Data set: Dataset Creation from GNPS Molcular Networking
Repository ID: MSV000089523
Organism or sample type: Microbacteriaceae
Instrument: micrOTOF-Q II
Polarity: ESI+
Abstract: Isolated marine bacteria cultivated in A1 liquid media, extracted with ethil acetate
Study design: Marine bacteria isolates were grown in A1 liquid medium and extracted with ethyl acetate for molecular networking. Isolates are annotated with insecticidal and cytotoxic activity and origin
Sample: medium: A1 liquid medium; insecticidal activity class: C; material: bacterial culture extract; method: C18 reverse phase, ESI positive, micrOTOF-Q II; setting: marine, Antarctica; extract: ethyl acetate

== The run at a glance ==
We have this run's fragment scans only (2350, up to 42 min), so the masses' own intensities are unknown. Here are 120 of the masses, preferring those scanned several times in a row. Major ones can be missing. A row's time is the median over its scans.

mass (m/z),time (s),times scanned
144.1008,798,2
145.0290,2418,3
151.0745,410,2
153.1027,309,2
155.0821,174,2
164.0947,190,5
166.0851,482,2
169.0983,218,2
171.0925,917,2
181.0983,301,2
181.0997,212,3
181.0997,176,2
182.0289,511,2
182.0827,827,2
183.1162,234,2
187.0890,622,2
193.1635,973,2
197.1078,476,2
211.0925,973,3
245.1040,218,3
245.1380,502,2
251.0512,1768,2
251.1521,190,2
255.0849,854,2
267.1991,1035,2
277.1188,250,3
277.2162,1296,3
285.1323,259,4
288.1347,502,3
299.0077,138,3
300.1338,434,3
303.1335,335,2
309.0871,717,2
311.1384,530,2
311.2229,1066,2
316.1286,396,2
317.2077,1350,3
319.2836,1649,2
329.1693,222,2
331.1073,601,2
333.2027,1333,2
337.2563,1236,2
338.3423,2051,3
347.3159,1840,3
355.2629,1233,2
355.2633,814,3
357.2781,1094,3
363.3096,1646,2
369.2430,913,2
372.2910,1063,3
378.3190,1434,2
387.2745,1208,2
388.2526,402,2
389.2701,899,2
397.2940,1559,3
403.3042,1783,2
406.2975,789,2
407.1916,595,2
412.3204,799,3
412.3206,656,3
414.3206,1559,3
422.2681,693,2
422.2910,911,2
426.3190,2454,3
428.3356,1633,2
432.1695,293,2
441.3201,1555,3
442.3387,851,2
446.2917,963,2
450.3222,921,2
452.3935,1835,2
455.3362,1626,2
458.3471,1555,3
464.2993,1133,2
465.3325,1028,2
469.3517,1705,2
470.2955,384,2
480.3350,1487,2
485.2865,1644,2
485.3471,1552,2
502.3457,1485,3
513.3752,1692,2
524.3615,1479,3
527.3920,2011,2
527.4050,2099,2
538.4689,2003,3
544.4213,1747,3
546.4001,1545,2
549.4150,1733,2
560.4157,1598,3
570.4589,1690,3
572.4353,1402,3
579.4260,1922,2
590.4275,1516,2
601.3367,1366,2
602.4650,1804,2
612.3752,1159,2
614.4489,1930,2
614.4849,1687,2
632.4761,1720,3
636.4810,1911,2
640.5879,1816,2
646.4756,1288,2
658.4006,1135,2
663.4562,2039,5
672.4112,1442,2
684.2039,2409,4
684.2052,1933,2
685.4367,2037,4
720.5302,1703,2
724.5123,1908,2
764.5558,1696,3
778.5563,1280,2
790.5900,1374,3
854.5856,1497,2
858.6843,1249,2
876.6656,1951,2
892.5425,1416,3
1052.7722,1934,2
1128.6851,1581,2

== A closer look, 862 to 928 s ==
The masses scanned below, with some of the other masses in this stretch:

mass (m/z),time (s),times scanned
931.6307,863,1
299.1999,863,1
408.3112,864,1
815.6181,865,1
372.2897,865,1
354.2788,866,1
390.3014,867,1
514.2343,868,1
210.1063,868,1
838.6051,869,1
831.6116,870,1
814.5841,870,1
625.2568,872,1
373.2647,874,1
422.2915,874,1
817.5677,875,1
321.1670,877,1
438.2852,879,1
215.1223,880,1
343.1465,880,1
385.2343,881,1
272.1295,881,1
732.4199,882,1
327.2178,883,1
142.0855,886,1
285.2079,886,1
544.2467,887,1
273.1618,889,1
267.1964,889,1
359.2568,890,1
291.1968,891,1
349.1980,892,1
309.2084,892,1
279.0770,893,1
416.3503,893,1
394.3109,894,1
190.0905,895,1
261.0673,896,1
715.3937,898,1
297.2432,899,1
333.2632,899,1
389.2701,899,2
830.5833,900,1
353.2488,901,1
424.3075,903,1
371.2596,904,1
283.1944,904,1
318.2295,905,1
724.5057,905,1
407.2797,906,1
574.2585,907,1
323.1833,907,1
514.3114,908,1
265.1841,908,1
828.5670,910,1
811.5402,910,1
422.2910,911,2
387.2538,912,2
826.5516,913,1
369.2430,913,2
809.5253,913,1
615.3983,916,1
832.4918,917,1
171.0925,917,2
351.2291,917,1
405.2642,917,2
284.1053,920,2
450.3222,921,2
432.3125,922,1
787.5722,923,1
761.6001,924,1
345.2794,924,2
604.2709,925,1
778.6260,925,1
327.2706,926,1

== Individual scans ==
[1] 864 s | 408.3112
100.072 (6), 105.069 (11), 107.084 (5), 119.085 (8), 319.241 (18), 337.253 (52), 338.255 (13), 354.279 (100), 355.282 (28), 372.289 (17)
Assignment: Ion formula C24H42NO4+; adduct and structure open. Class: Steroids and steroid derivatives.
Annotated peaks: 105.069: C8H9+; 107.084: C8H11+; 119.085: C9H11+; 319.241: C24H31+; 337.253: C24H33O+; 354.279: C24H36NO+ (3 H2O lost); 372.289: C24H38NO2+ (2 H2O lost)

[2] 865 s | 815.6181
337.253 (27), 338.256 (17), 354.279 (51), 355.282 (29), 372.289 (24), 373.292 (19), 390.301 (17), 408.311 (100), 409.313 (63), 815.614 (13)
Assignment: Ion formula C48H83N2O8+; adduct and structure open.
Annotated peaks: 338.256: C19H34N2O3+•; 354.279: C24H36NO+; 355.282: C21H39O4+; 372.289: C24H38NO2+; 373.292: C21H41O5+; 390.301: C27H38N2+•; 409.313: C21H45O7+; 815.614: C48H83N2O8+ (precursor)

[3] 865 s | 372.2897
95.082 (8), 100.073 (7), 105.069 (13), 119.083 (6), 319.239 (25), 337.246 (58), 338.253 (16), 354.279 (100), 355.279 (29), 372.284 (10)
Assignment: Ion formula C24H38NO2+; adduct and structure open. Class: Steroids and steroid derivatives.
Annotated peaks: 105.069: C8H9+; 319.239: C24H31+ (2 H2O + NH3 lost); 354.279: C24H36NO+ (H2O lost); 372.284: C24H38NO2+ (precursor)
Chance of each structure: CC(CCC(N)=O)C1CCC2C3C(O)CC4CC(O)CCC4(C)C3CC(O)C12C as [M+H-2H2O]+ 0.24; CC(CCC(N)=O)C1CCC2=C3CCC4CC(O)CCC4(C)C3CC(O)C21C as [M+H-H2O]+ 0.20; CC(CCC(N)=O)C1CCC2C3C(=O)CC4CC(O)CCC4(C)C3CCC12C as [M+H-H2O]+ 0.07; other 0.49

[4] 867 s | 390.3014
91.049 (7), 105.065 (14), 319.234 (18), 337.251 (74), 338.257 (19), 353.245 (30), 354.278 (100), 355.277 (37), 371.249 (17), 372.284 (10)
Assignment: Ion formula C24H40NO3+; adduct and structure open. Class: Steroids and steroid derivatives.
Annotated peaks: 337.251: C24H33O+ (2 H2O + NH3 lost); 354.278: C24H36NO+ (2 H2O lost)
Chance of each structure: CC(CCC(N)=O)C1CCC2C3C(O)CC4CC(O)CCC4(C)C3CC(O)C12C as [M+H-H2O]+ 0.23; CC(CCC(N)=O)C1CCC2C3C(=O)CC4CC(O)CCC4(C)C3CCC12C as [M+H]+ 0.13; CC(CCC(N)=O)C1CCC2C3C=CC4CC(O)CCC4(C)C3CC(O)C12C as [M+H]+ (in silico) 0.04; other 0.60

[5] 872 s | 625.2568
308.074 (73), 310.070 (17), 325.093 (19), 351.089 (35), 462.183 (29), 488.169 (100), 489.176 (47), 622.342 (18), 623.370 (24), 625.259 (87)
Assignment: Ranked ion formulas (unconfirmed): C36H37N2O8+ 0.17.

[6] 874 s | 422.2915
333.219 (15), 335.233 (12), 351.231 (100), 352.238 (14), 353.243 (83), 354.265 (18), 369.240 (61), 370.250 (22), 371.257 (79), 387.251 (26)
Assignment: Ion C24H40NO5+, likely [M+NH4]+ of C24H36O5; structure open. Class: Steroids and steroid derivatives.
Annotated peaks: 333.219: C24H29O+; 351.231: C24H31O2+; 352.238: C24H32O2+•; 369.240: C24H33O3+ (2 H2O + NH3 lost); 370.250: C24H34O3+•; 387.251: C24H35O4+ (H2O + NH3 lost)
Chance of each structure for C24H36O5 [M+NH4]+: 3a-7,12-diketo-cholanic-acid, CC(CCC(=O)O)C1CCC2C3C(=O)CC4CC(O)CCC4(C)C3CC(=O)C12C 0.15; 3alpha,12alpha-Dihydroxy-6-oxo-5beta-chol-7-en-24-oic Acid, CC(CCC(=O)O)C1CCC2C3=CC(=O)C4CC(O)CCC4(C)C3CC(O)C21C 0.06; 6,7-diketolithocholic acid, CC(CCC(=O)O)C1CCC2C3C(=O)C(=O)C4CC(O)CCC4(C)C3CCC12C 0.05; other 0.74

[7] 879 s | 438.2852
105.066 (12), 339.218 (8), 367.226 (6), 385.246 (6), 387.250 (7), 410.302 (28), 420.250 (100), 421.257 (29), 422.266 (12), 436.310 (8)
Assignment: Mass differences fit NH3 to 421.257. Ranked ion formulas (unconfirmed): C24H40NO6+ 0.73. If right, neutral C24H36O6, [M+NH4]+. Assuming C24H40NO6+: peaks explained: 421.257 C24H37O6+, 367.226 C24H31O3+.

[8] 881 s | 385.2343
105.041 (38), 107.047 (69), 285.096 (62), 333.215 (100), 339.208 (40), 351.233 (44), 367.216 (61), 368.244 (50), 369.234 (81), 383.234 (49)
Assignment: No confident match or formula.

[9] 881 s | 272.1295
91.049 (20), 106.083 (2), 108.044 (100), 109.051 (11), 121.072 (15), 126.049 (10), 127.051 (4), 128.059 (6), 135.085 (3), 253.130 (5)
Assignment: By mass alone: 108.044 C6H6NO+. Ranked ion formulas (unconfirmed): C16H18NO3+ 0.80. If right, neutral C16H17NO3, [M+H]+.

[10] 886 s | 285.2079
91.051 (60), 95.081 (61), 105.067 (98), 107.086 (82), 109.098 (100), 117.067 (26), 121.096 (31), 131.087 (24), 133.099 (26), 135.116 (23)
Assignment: By mass alone: 135.116 C10H15+.

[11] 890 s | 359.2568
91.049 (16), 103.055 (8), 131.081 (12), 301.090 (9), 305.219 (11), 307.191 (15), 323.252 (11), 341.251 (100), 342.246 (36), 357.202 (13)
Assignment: By mass alone: 131.081 C5H11N2O2+.

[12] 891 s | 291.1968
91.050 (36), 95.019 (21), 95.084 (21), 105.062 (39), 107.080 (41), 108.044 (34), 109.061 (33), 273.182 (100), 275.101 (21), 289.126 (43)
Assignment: No annotation.

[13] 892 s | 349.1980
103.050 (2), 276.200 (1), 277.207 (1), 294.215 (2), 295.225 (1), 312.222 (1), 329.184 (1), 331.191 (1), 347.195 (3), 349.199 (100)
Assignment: By mass alone: 103.050 C3H7N2O2+.

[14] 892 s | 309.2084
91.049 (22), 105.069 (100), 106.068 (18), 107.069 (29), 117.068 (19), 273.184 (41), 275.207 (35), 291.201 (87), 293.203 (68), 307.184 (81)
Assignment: By mass alone: 105.069 C8H9+.

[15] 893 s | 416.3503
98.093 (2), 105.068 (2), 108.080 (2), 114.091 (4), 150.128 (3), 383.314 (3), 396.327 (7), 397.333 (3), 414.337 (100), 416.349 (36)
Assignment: Ion formula C27H46NO2+; adduct and structure open.

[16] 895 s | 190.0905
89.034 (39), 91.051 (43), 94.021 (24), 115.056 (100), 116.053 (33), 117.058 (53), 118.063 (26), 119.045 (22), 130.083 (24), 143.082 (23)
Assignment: Not annotated.

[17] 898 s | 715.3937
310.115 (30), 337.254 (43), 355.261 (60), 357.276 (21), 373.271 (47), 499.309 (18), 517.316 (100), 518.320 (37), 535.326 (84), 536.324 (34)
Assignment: Mass differences fit C6H12O6 to 535.326.

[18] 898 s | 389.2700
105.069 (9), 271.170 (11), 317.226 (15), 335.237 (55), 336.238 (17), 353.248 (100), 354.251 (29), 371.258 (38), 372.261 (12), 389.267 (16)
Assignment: Ion C24H37O4+, likely [M+H]+ of C24H36O4; structure open.

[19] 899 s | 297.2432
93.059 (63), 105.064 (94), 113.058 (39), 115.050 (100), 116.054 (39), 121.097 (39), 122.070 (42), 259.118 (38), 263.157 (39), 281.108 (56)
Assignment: Best ion formula, uncertain: C18H33O3+. Much of the strong signal is not assigned to this ion.

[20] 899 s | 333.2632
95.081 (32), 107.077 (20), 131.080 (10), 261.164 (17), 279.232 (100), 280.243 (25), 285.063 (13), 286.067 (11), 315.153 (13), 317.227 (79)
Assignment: By mass alone: 131.080 C5H11N2O2+.

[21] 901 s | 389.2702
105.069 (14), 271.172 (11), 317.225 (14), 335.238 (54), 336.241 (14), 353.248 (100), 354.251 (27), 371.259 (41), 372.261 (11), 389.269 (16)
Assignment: Ion C24H37O4+, likely [M+H]+ of C24H36O4; structure open.

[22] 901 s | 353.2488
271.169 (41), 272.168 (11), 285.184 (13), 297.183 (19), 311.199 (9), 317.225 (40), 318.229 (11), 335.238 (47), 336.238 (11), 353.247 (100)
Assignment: Appears at about the same time as scan 18, and together they fit one molecule, C24H36O4, as [M+H]+ there and [M+H-2H2O]+ here. That would make the ion C24H33O2+.
Annotated peaks: 271.169: C18H23O2+ (C6H10 lost); 285.184: C19H25O2+ (C5H8 lost); 297.183: C20H25O2+ (C4H8 lost); 311.199: C21H27O2+ (C3H6 lost); 317.225: C24H29+ (2 H2O lost); 353.247: C24H33O2+ (precursor)

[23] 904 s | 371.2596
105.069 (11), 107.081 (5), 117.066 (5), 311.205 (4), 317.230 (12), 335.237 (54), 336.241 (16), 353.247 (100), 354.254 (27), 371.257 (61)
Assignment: Elutes with scan 18, and together they fit one molecule, C24H36O4, as [M+H]+ there and [M+H-H2O]+ here. That would make the ion C24H35O3+.
Annotated peaks: 105.069: C8H9+; 335.237: C24H31O+ (2 H2O lost); 353.247: C24H33O2+ (H2O lost); 354.254: C24H34O2+•; 371.257: C24H35O3+ (precursor)

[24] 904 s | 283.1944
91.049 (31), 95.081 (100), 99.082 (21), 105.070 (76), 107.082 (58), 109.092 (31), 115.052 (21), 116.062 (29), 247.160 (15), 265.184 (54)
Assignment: By mass alone: 105.070 C8H9+.

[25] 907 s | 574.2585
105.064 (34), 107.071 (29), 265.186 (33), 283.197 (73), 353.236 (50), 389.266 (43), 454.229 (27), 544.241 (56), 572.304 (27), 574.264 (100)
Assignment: Unassigned.

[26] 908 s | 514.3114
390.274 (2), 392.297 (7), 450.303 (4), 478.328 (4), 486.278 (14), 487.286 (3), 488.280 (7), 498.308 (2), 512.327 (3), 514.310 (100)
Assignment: Mass differences fit C2H4 to 486.278.

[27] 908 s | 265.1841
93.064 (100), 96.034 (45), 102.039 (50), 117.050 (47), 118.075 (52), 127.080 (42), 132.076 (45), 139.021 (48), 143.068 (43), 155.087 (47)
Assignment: Unknown.

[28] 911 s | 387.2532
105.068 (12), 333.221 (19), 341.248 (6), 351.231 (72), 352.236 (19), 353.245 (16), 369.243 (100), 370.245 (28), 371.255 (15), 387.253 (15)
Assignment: Best ion formula, uncertain: C24H35O4+. Another ion of the same compound would help confirm this.

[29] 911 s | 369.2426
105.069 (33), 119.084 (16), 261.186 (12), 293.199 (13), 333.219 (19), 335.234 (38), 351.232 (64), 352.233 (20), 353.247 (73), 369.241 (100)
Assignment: Ion formula C24H33O3+; adduct and structure open.

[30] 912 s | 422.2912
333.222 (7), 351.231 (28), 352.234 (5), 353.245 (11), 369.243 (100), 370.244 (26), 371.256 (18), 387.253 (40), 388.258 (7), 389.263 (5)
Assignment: Best ion formula, uncertain: C24H40NO5+. Another ion of the same compound would help confirm this.
Annotated peaks: 351.231: C24H31O2+; 369.243: C24H33O3+ (2 H2O + NH3 lost)

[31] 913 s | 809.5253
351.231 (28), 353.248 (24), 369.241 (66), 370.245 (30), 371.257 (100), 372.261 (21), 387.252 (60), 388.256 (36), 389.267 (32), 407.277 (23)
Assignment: Ion formula C48H73O10+; adduct and structure open. Class: Steroids and steroid derivatives.
Annotated peaks: 351.231: C24H31O2+; 369.241: C24H33O3+; 371.257: C24H35O3+; 387.252: C24H35O4+; 389.267: C24H37O4+; 407.277: C24H39O5+

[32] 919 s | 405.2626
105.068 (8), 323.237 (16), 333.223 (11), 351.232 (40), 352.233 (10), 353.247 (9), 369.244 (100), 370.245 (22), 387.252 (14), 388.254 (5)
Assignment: Best ion formula, uncertain: C24H37O5+. A better scan would help confirm this.

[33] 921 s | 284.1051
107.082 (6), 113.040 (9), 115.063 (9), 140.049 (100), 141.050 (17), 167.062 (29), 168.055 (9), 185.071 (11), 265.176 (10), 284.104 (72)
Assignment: Ranked ion formulas (unconfirmed): C13H19NO4P+ 0.28.

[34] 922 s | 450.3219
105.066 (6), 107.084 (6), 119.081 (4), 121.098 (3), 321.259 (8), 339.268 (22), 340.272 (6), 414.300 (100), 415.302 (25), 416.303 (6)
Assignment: Best ion formula, uncertain: C26H44NO5+. Another ion of the same compound would help confirm this.
Annotated peaks: 339.268: C24H35O+; 414.300: C26H40NO3+ (2 H2O lost)

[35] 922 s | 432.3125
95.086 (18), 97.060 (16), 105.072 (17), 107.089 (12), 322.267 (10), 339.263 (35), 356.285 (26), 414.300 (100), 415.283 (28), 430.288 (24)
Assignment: Ion formula C26H42NO4+; adduct and structure open.

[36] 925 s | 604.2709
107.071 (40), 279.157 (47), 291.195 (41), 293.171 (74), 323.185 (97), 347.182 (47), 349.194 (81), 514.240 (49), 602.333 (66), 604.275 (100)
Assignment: No confident match or formula.

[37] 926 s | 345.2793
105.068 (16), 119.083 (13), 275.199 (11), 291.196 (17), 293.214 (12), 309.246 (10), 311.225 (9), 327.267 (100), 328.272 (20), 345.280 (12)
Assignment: Ion formula C23H37O2+; adduct and structure open. A better scan would help confirm this.
Annotated peaks: 105.068: C8H9+; 275.199: C18H27O2+ (C5H10 lost); 327.267: C23H35O+ (H2O lost); 345.280: C23H37O2+ (precursor)
Chance of each structure for C23H36O2 [M+H]+: Dimepregnen, CC(=O)C1C(C)CC2C3CC(C)C4=CC(O)CCC4(C)C3CCC21C 0.20; CC12CCC(O)CC1CCC1C2CCC23CCCC4(CO4)C2CCC13 0.06; C=CC1(O)CCC2(C)C(CCC3C2CCC2(C)C(C(C)=O)CCC32)C1 0.03; other 0.71

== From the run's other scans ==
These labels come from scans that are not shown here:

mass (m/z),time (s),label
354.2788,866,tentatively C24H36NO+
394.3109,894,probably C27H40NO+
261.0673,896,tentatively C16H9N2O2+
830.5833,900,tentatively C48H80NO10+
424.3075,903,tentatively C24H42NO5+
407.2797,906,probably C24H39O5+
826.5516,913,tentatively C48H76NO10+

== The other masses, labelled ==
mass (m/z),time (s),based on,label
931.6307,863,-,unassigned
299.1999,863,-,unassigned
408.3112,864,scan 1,C24H42NO4+
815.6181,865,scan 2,C48H83N2O8+
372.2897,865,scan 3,C24H38NO2+
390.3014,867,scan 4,C24H40NO3+
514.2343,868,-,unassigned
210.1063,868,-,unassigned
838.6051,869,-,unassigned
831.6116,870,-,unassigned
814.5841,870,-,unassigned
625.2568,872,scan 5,unassigned
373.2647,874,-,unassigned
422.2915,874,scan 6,probably C24H36O5 [M+NH4]+
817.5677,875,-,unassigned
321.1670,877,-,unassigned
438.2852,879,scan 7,unassigned
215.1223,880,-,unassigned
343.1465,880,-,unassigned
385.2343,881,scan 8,unassigned
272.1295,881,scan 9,unassigned
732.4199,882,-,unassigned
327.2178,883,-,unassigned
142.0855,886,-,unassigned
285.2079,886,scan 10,unassigned
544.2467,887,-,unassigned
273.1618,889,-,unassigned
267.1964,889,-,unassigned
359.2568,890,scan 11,unassigned
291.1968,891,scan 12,unassigned
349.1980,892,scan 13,unassigned
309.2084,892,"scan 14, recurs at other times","unassigned (perhaps background, or a peak's tail)"
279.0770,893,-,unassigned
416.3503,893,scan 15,probably C27H46NO2+
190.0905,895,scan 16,unassigned
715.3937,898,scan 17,unassigned
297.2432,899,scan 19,tentatively C18H33O3+ (the spectrum may be mixed)
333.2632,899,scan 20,unassigned
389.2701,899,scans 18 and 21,probably C24H36O4 [M+H]+
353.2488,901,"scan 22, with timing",probably [M+H-2H2O]+ of the molecule that gives 389.2701 (C24H36O4)
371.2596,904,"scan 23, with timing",probably [M+H-H2O]+ of the molecule that gives 389.2701 (C24H36O4)
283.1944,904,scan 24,unassigned
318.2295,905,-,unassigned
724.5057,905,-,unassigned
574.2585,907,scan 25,unassigned
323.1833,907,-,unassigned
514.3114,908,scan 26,unassigned
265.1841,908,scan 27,unassigned
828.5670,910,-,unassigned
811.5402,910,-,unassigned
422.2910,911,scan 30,tentatively C24H40NO5+
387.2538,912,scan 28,tentatively C24H35O4+
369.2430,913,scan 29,probably C24H33O3+
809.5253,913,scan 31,C48H73O10+
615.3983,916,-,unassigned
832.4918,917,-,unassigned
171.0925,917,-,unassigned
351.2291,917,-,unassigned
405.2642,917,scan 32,tentatively C24H37O5+
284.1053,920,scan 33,unassigned
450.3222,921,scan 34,tentatively C26H44NO5+
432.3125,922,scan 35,probably C26H42NO4+
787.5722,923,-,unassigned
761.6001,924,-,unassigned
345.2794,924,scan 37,probably C23H37O2+
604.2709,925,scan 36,unassigned
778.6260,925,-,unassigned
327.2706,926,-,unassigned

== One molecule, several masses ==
- At 899 s, 3 masses probably come from one molecule, C24H36O4: 389.2701 [M+H]+, 371.2596 [M+H-H2O]+ and 353.2488 [M+H-2H2O]+.